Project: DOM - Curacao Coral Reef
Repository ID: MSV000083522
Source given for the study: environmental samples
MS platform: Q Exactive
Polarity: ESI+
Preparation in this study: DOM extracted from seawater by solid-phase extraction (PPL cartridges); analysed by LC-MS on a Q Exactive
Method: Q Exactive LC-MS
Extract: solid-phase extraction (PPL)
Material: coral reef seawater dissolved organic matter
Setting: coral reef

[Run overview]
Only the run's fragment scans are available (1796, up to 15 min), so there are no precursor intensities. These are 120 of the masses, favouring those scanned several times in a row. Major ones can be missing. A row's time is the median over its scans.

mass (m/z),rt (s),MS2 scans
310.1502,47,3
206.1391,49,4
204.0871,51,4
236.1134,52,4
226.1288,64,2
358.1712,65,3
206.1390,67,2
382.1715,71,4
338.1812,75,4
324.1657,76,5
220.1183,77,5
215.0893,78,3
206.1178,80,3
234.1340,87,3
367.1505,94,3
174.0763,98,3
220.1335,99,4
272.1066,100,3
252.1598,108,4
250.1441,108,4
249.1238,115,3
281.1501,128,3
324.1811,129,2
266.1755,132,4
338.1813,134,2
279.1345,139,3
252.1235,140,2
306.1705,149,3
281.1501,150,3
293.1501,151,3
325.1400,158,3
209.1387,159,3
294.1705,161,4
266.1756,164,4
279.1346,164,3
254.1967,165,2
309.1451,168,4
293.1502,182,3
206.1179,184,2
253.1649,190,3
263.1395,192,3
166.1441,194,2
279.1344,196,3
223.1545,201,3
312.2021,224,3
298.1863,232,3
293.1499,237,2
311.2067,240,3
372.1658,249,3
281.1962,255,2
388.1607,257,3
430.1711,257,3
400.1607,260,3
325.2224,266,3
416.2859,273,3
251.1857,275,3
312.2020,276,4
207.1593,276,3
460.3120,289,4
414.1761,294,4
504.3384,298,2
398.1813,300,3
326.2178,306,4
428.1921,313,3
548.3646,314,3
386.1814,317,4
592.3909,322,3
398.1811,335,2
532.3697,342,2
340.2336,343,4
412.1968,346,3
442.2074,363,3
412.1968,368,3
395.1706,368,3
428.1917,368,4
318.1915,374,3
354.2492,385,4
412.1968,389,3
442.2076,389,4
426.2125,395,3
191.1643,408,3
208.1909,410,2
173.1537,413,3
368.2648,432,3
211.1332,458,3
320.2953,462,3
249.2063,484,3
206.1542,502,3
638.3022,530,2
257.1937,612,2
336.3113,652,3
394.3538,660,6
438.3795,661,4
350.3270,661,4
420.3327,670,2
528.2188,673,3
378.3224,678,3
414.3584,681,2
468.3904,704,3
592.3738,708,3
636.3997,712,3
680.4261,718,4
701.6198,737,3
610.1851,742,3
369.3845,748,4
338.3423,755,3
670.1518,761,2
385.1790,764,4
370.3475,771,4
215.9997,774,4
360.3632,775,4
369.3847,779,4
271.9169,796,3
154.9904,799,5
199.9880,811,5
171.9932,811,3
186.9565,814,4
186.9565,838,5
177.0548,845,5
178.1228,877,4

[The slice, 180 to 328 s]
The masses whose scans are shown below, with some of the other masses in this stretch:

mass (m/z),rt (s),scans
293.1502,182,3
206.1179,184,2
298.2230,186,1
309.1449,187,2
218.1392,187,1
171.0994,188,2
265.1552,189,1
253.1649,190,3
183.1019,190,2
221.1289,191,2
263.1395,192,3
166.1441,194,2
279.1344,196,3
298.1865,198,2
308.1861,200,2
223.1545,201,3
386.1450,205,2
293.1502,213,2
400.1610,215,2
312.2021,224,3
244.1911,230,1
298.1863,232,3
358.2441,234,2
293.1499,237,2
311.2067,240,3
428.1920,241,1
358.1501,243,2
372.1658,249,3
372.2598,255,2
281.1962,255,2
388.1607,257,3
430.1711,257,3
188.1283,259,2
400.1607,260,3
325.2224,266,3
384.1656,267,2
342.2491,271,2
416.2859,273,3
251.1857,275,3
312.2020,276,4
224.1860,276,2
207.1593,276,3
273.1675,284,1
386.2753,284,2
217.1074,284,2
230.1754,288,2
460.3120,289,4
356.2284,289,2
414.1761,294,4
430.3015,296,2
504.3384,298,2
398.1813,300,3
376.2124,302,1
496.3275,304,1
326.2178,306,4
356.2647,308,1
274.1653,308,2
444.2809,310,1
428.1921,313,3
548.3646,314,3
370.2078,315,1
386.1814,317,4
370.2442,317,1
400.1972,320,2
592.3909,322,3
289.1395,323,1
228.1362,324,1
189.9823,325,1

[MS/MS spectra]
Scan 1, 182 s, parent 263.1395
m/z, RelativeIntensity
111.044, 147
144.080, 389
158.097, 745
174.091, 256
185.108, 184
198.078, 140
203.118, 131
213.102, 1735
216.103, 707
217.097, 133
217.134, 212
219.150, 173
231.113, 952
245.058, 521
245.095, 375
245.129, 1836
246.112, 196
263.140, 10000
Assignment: Ion formula C14H19N2O3+; adduct and structure open. (p = 1.00).
Assigned peaks: m/z 263.140 C14H19N2O3+ (precursor); m/z 246.112 C14H16NO3+ loss of NH3; m/z 245.129 C14H17N2O2+ loss of H2O; m/z 231.113 C13H15N2O2+ loss of CH4O; m/z 219.150 C13H19N2O+ loss of CO2; m/z 217.134 C13H17N2O+ loss of CH2O2; m/z 217.097 C12H13N2O2+ loss of C2H6O; m/z 216.103 C13H14NO2+ loss of CH5NO; m/z 213.102 C13H13N2O+; m/z 203.118 C12H15N2O+ loss of C2H4O2; m/z 185.108 C12H13N2+ loss of C2H6O3; m/z 174.091 C11H12NO+ loss of C3H7NO2; m/z 158.097 C11H12N+; m/z 144.080 C10H10N+; m/z 111.044 C6H7O2+

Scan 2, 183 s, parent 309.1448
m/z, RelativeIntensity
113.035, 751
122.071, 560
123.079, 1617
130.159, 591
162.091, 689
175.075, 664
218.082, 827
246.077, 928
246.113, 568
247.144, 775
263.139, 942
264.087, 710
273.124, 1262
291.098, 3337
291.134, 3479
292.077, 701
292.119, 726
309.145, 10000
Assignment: Ion formula C15H21N2O5+; adduct and structure open. (p = 0.99).
Assigned peaks: m/z 309.145 C15H21N2O5+ (precursor); m/z 292.119 C15H18NO5+ loss of NH3; m/z 291.134 C15H19N2O4+ loss of H2O; m/z 273.124 C15H17N2O3+ loss of 2 H2O; m/z 264.087 C13H14NO5+ loss of C2H7N; m/z 263.139 C14H19N2O3+ loss of CH2O2; m/z 247.144 C14H19N2O2+ loss of CH2O3; m/z 246.113 C14H16NO3+ loss of CH5NO2; m/z 246.077 C13H12NO4+; m/z 218.082 C12H12NO3+ loss of C3H9NO2; m/z 175.075 C11H11O2+; m/z 162.091 C10H12NO+; m/z 113.035 C4H5N2O2+

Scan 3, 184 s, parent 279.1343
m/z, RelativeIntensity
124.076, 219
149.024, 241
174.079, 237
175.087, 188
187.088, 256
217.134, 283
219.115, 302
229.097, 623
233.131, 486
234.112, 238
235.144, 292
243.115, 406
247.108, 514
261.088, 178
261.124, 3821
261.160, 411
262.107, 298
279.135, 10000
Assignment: Ion formula C14H19N2O4+; adduct and structure open. (p = 0.91).
Assigned peaks: m/z 279.135 C14H19N2O4+ (precursor); m/z 262.107 C14H16NO4+ loss of NH3; m/z 261.124 C14H17N2O3+ loss of H2O; m/z 247.108 C13H15N2O3+ loss of CH4O; m/z 235.144 C13H19N2O2+ loss of CO2; m/z 234.112 C13H16NO3+ loss of CH3NO; m/z 229.097 C13H13N2O2+; m/z 217.134 C13H17N2O+ loss of CH2O3; m/z 175.087 C10H11N2O+; m/z 149.024 C8H5O3+; m/z 124.076 C7H10NO+

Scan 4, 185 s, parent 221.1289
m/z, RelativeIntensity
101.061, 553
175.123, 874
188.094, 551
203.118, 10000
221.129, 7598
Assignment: Ion C12H17N2O2+, likely [M+H]+ of C12H16N2O2; structure open. (p = 0.80).
Assigned peaks: m/z 221.129 C12H17N2O2+ (precursor); m/z 203.118 C12H15N2O+ loss of H2O; m/z 175.123 C11H15N2+ loss of CH2O2

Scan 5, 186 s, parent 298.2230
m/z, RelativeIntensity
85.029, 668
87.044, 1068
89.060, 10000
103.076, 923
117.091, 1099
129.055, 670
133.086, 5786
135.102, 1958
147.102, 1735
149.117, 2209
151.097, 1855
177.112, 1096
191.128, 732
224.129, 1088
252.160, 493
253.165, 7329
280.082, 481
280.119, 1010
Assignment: Ion C13H32NO6+, likely [M+NH4]+ of C13H28O6; structure open. (p = 0.91). Class: Organooxygen compounds.
Assigned peaks: m/z 253.165 C11H25O6+ loss of C2H7N; m/z 151.097 C6H15O4+; m/z 149.117 C7H17O3+; m/z 147.102 C7H15O3+; m/z 135.102 C6H15O3+; m/z 133.086 C6H13O3+; m/z 129.055 C6H9O3+; m/z 117.091 C6H13O2+; m/z 103.076 C5H11O2+; m/z 89.060 C4H9O2+; m/z 87.044 C4H7O2+; m/z 85.029 C4H5O2+

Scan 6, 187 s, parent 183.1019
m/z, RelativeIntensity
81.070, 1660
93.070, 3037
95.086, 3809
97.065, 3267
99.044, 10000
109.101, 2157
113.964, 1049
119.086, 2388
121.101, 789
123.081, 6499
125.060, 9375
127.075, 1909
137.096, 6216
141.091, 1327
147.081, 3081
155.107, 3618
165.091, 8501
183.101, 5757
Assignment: Ion formula C10H15O3+; adduct and structure open. (p = 1.00).
Assigned peaks: m/z 183.101 C10H15O3+ (precursor); m/z 165.091 C10H13O2+ loss of H2O; m/z 155.107 C9H15O2+ loss of CO; m/z 147.081 C10H11O+ loss of 2 H2O; m/z 141.091 C8H13O2+ loss of C2H2O; m/z 137.096 C9H13O+ loss of CH2O2; m/z 127.075 C7H11O2+ loss of C3H4O; m/z 125.060 C7H9O2+ loss of C3H6O; m/z 123.081 C8H11O+ loss of C2H4O2; m/z 121.101 C9H13+ loss of CH2O3; m/z 119.086 C9H11+ loss of CH2O2 + H2O; m/z 109.101 C8H13+ loss of C2H2O3; m/z 99.044 C5H7O2+ loss of C5H8O; m/z 97.065 C6H9O+ loss of C4H6O2; m/z 95.086 C7H11+ loss of C3H4O3; m/z 93.070 C7H9+ loss of C3H6O3; m/z 81.070 C6H9+

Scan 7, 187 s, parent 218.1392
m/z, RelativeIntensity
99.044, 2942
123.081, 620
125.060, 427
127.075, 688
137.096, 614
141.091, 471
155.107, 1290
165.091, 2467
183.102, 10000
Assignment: Ion C10H20NO4+, likely [M+NH4]+ of C10H16O4; structure open. (p = 0.99).
Assigned peaks: m/z 183.102 C10H15O3+ loss of H2O + NH3; m/z 165.091 C10H13O2+ loss of 2 H2O + NH3; m/z 155.107 C9H15O2+ loss of CH5NO2; m/z 141.091 C8H13O2+ loss of C2H7NO2; m/z 137.096 C9H13O+; m/z 127.075 C7H11O2+ loss of C3H9NO2; m/z 125.060 C7H9O2+; m/z 123.081 C8H11O+; m/z 99.044 C5H7O2+
Structure candidates for C10H16O4 [M+NH4]+, most likely first: 22% 6,9-dioxo-decanoic acid, CC(=O)CCC(=O)CCCCC(=O)O; 78% none of these

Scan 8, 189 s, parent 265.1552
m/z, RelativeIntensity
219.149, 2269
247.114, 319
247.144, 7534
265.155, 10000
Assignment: Ion formula C14H21N2O3+; adduct and structure open. (p = 1.00).
Assigned peaks: m/z 265.155 C14H21N2O3+ (precursor); m/z 247.144 C14H19N2O2+ loss of H2O; m/z 219.149 C13H19N2O+ loss of CH2O2

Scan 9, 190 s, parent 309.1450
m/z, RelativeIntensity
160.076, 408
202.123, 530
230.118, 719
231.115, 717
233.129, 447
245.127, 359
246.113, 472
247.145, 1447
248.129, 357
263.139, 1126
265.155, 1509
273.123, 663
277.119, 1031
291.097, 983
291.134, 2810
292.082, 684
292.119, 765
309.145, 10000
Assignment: Ion formula C15H21N2O5+; adduct and structure open. (p = 1.00).
Assigned peaks: m/z 309.145 C15H21N2O5+ (precursor); m/z 292.119 C15H18NO5+ loss of NH3; m/z 291.134 C15H19N2O4+ loss of H2O; m/z 277.119 C14H17N2O4+ loss of CH4O; m/z 273.123 C15H17N2O3+ loss of 2 H2O; m/z 265.155 C14H21N2O3+ loss of CO2; m/z 263.139 C14H19N2O3+ loss of CH2O2; m/z 248.129 C14H18NO3+ loss of CH3NO2; m/z 247.145 C14H19N2O2+ loss of CH2O3; m/z 246.113 C14H16NO3+ loss of CH5NO2; m/z 233.129 C13H17N2O2+ loss of C2H4O3; m/z 230.118 C14H16NO2+ loss of CH5NO3; m/z 202.123 C13H16NO+; m/z 160.076 C10H10NO+

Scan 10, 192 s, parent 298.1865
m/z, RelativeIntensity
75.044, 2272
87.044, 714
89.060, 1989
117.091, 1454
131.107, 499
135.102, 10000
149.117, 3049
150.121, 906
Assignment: Ion C12H28NO7+, likely [M+NH4]+ of C12H24O7; structure open. (p = 0.98).
Assigned peaks: m/z 149.117 C7H17O3+; m/z 135.102 C6H15O3+; m/z 131.107 C7H15O2+; m/z 117.091 C6H13O2+; m/z 89.060 C4H9O2+; m/z 87.044 C4H7O2+; m/z 75.044 C3H7O2+

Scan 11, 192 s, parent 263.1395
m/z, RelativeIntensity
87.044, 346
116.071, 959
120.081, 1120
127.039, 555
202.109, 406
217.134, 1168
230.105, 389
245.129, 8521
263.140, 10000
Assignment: Ion formula C14H19N2O3+; adduct and structure open. Possibly formed in the source. (p = 1.00).
Assigned peaks: m/z 263.140 C14H19N2O3+ (precursor); m/z 245.129 C14H17N2O2+ loss of H2O; m/z 217.134 C13H17N2O+ loss of CH2O2; m/z 127.039 C6H7O3+; m/z 120.081 C8H10N+; m/z 116.071 C5H10NO2+; m/z 87.044 C4H7O2+

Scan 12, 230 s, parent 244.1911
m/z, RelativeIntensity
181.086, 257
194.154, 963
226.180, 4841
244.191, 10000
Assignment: Ion C13H26NO3+, likely [M+H]+ of C13H25NO3; structure open. (p = 0.89).
Assigned peaks: m/z 244.191 C13H26NO3+ (precursor); m/z 226.180 C13H24NO2+ loss of H2O; m/z 194.154 C12H20NO+
Structure candidates for C13H25NO3 [M+H]+, most likely first: 13% N-Undecanoylglycine, CCCCCCCCCCC(=O)NCC(=O)O; 87% none of these

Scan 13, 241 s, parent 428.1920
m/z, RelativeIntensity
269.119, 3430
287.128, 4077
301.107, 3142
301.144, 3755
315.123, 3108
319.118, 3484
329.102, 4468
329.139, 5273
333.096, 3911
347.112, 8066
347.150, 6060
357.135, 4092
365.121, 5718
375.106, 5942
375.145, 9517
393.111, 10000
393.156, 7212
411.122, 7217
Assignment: Precursor loses H2O + NH3 to 393.156.

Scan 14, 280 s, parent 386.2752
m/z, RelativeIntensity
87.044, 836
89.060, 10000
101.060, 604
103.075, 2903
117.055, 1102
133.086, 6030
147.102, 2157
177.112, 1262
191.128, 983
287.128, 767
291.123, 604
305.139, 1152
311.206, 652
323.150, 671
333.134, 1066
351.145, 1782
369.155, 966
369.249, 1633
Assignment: Ion C17H40NO8+, likely [M+NH4]+ of C17H36O8; structure open. (p = 0.83).
Assigned peaks: m/z 369.249 C17H37O8+ loss of NH3; m/z 311.206 C14H31O7+ loss of C3H9NO; m/z 191.128 C9H19O4+; m/z 177.112 C8H17O4+; m/z 147.102 C7H15O3+; m/z 133.086 C6H13O3+; m/z 117.055 C5H9O3+; m/z 103.075 C5H11O2+; m/z 101.060 C5H9O2+; m/z 89.060 C4H9O2+; m/z 87.044 C4H7O2+

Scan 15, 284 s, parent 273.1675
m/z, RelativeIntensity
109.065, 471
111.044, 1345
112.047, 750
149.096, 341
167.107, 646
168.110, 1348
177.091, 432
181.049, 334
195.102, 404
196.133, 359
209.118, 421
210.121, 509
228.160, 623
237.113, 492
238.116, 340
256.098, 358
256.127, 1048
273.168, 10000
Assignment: Ion formula C12H26NaO5+; adduct and structure open. Another ion of the same compound would help confirm this.

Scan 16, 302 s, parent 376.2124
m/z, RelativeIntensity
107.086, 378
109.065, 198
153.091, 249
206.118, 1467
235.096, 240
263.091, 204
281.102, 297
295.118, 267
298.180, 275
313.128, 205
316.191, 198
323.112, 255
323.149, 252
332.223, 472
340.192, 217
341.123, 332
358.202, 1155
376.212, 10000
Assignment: Ion C21H30NO5+, likely [M+H]+ of C21H29NO5; structure open. (p = 0.75).
Assigned peaks: m/z 376.212 C21H30NO5+ (precursor); m/z 358.202 C21H28NO4+ loss of H2O; m/z 340.192 C21H26NO3+ loss of 2 H2O; m/z 332.223 C20H30NO3+ loss of CO2; m/z 316.191 C19H26NO3+ loss of C2H4O2; m/z 298.180 C19H24NO2+ loss of C2H6O3; m/z 263.091 C14H15O5+; m/z 235.096 C13H15O4+; m/z 206.118 C12H16NO2+; m/z 153.091 C9H13O2+; m/z 109.065 C7H9O+; m/z 107.086 C8H11+

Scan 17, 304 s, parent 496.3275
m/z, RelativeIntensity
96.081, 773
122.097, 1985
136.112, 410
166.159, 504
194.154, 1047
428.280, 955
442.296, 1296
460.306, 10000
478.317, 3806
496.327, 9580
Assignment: Ion C27H46NO7+, likely [M+H]+ of C27H45NO7; structure open. (p = 0.85).
Assigned peaks: m/z 496.327 C27H46NO7+ (precursor); m/z 478.317 C27H44NO6+ loss of H2O; m/z 460.306 C27H42NO5+ loss of 2 H2O; m/z 442.296 C27H40NO4+ loss of 3 H2O; m/z 428.280 C26H38NO4+; m/z 194.154 C12H20NO+; m/z 166.159 C11H20N+; m/z 136.112 C9H14N+; m/z 122.097 C8H12N+; m/z 96.081 C6H10N+

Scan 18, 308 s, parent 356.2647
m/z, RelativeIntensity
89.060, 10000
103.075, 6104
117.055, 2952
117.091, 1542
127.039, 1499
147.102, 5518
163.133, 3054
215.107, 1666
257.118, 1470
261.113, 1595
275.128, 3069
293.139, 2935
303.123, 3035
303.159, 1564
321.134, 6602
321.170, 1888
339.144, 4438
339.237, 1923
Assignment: Ion C16H38NO7+, likely [M+NH4]+ of C16H34O7; structure open.

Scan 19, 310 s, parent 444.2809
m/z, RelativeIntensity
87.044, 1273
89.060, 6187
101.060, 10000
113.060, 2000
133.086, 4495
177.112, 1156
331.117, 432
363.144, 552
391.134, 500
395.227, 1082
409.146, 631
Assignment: Ion C19H42NO10+, likely [M+NH4]+ of C19H38O10; structure open. (p = 0.96).
Assigned peaks: m/z 395.227 C18H35O9+; m/z 177.112 C8H17O4+; m/z 133.086 C6H13O3+; m/z 113.060 C6H9O2+; m/z 101.060 C5H9O2+; m/z 89.060 C4H9O2+; m/z 87.044 C4H7O2+
Structure candidates for C19H38O10 [M+NH4]+, most likely first: 7% COC(=O)CCCOCCOCCOCCOCCOCCOCCOCCO (in silico); 6% CCOC(=O)CCOCCOCCOCCOCCOCCOCCOCCO; 87% none of these

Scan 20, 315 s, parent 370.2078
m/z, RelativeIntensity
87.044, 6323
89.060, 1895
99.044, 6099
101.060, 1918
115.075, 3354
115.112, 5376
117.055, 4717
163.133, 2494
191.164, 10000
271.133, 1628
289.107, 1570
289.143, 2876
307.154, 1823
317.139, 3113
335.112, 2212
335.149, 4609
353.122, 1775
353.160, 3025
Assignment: Ion C15H32NO9+, likely [M+NH4]+ of C15H28O9; structure open. This scan alone may not settle the call. (p = 0.90).
Assigned peaks: m/z 191.164 C10H23O3+; m/z 163.133 C8H19O3+; m/z 117.055 C5H9O3+; m/z 115.112 C7H15O+; m/z 115.075 C6H11O2+; m/z 101.060 C5H9O2+; m/z 99.044 C5H7O2+; m/z 89.060 C4H9O2+; m/z 87.044 C4H7O2+
Structure candidates for C15H28O9 [M+NH4]+, most likely first: 8% COC(=O)CCOCCOCCOCCOCCOCCC(=O)O; 3% COC(=O)CCOCCOCCOCCOCCOCC(=O)OC; 89% none of these

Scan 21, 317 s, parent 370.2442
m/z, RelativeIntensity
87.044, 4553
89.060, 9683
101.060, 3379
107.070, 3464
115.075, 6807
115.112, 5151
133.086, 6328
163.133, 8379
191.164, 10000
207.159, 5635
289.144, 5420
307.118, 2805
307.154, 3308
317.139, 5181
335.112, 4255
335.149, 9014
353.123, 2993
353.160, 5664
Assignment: Small ions: 163.133 C8H19O3+, 133.086 C6H13O3+, 115.112 C7H15O+, 115.075 C6H11O2+, 107.070 C4H11O3+, 101.060 C5H9O2+, 89.060 C4H9O2+, 87.044 C4H7O2+.

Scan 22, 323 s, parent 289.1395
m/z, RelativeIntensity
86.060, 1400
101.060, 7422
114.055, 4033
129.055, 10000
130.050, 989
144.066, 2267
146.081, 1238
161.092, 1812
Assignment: Best ion formula, uncertain: C12H21N2O6+. (p = 0.56).
Assigned peaks: m/z 161.092 C6H13N2O3+; m/z 146.081 C6H12NO3+; m/z 144.066 C6H10NO3+; m/z 130.050 C5H8NO3+; m/z 129.055 C6H9O3+; m/z 114.055 C5H8NO2+; m/z 101.060 C5H9O2+; m/z 86.060 C4H8NO+

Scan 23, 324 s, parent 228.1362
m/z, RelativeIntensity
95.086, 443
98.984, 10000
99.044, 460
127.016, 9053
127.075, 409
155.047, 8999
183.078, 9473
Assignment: Ion C8H23NO4P+, likely [M+NH4]+ of C8H19O4P; structure open. (p = 0.96). Class: Organic phosphoric acids and derivatives.
Assigned peaks: m/z 183.078 C6H16O4P+ loss of C2H7N; m/z 155.047 C4H12O4P+ loss of C4H11N; m/z 127.016 C2H8O4P+; m/z 98.984 H4O4P+; m/z 95.086 C7H11+
Structure candidates for C8H19O4P [M+NH4]+, most likely first: 40% butyl diethyl phosphate, CCCCOP(=O)(OCC)OCC; 3% diethyl 2-methylpropyl phosphate, CCOP(=O)(OCC)OCC(C)C; 57% none of these

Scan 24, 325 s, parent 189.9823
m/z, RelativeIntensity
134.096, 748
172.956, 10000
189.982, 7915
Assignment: Ion formula C7H6Cl2NO+; adduct and structure open. (p = 0.98). Class: Benzene and substituted derivatives. This scan alone may not settle the call.
Assigned peaks: m/z 189.982 C7H6Cl2NO+ (precursor); m/z 172.956 C7H3Cl2O+ loss of NH3

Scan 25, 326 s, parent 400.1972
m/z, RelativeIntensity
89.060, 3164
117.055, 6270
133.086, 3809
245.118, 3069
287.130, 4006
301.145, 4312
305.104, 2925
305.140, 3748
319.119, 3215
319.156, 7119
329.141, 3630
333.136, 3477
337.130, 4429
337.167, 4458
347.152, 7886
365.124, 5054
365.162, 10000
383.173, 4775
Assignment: Ion formula C19H30NO8+; adduct and structure open. This scan alone may not settle the call.

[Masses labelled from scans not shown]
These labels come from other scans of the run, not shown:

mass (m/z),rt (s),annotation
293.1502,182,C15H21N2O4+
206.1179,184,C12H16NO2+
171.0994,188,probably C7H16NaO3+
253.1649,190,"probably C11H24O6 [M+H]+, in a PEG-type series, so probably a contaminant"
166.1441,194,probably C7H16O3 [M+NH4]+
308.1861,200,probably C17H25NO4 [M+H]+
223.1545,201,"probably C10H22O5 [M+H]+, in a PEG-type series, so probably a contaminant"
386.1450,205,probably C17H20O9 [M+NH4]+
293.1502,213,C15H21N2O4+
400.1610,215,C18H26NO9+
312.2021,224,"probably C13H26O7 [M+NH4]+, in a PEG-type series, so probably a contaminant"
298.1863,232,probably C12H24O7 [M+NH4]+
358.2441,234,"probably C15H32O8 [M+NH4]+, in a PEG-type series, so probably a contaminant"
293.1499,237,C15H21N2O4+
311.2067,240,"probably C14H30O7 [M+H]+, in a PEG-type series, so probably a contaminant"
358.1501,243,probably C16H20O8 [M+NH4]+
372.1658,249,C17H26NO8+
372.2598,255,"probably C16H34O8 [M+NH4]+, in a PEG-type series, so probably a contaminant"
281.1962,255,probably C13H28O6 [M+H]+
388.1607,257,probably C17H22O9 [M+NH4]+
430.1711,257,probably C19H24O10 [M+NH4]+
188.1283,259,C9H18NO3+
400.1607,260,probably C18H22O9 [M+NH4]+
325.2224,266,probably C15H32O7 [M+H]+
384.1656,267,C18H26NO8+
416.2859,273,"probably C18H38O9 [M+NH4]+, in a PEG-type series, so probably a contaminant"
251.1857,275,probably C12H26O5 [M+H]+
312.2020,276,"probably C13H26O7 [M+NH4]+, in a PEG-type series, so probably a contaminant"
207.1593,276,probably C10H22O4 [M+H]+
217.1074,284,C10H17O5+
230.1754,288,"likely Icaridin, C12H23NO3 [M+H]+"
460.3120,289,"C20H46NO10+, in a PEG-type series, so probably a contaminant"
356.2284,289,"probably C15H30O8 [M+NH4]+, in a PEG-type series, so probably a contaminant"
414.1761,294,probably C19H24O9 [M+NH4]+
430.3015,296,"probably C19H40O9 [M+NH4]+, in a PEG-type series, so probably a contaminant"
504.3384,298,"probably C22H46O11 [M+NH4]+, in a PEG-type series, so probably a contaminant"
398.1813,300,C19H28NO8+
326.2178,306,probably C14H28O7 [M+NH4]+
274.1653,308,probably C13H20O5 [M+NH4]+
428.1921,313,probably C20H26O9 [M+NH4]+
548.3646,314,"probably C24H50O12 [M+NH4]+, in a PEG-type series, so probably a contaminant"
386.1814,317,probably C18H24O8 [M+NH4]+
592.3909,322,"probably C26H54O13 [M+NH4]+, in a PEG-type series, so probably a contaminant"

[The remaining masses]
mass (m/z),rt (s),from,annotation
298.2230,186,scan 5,probably C13H28O6 [M+NH4]+
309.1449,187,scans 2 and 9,C15H21N2O5+
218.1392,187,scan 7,probably C10H16O4 [M+NH4]+
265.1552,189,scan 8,C14H21N2O3+
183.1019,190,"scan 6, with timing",probably [M+H-H2O]+ of the molecule that gives 218.1392 (C10H16O4)
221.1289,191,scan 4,probably C12H16N2O2 [M+H]+
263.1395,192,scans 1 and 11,C14H19N2O3+
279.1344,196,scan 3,C14H19N2O4+
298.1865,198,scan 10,probably C12H24O7 [M+NH4]+
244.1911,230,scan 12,probably C13H25NO3 [M+H]+
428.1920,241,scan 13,unlabelled
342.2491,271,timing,probably [M+NH4]+ of the molecule that gives 325.2224 (C15H32O7)
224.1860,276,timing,probably [M+NH4]+ of the molecule that gives 207.1593 (C10H22O4)
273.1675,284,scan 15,probably C12H26NaO5+
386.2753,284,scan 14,"probably C17H36O8 [M+NH4]+, in a PEG-type series, so probably a contaminant"
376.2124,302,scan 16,probably C21H29NO5 [M+H]+
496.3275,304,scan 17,probably C27H45NO7 [M+H]+
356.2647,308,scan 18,"probably C16H34O7 [M+NH4]+, in a PEG-type series, so probably a contaminant"
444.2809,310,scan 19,"probably C19H38O10 [M+NH4]+, in a PEG-type series, so probably a contaminant"
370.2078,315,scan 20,probably C15H28O9 [M+NH4]+
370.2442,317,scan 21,unlabelled
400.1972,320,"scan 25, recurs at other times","probably C19H30NO8+ (perhaps background, or a peak's tail)"
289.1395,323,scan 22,tentatively C12H21N2O6+
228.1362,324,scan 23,probably C8H19O4P [M+NH4]+
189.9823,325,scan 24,probably C7H6Cl2NO+

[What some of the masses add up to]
- At 187 s, 2 masses probably come from one molecule, C10H16O4: 218.1392 [M+NH4]+ and 183.1019 [M+H-H2O]+.
- At 266 s, 2 masses probably come from one molecule, C15H32O7: 325.2224 [M+H]+ and 342.2491 [M+NH4]+.
- At 276 s, 2 masses probably come from one molecule, C10H22O4: 207.1593 [M+H]+ and 224.1860 [M+NH4]+.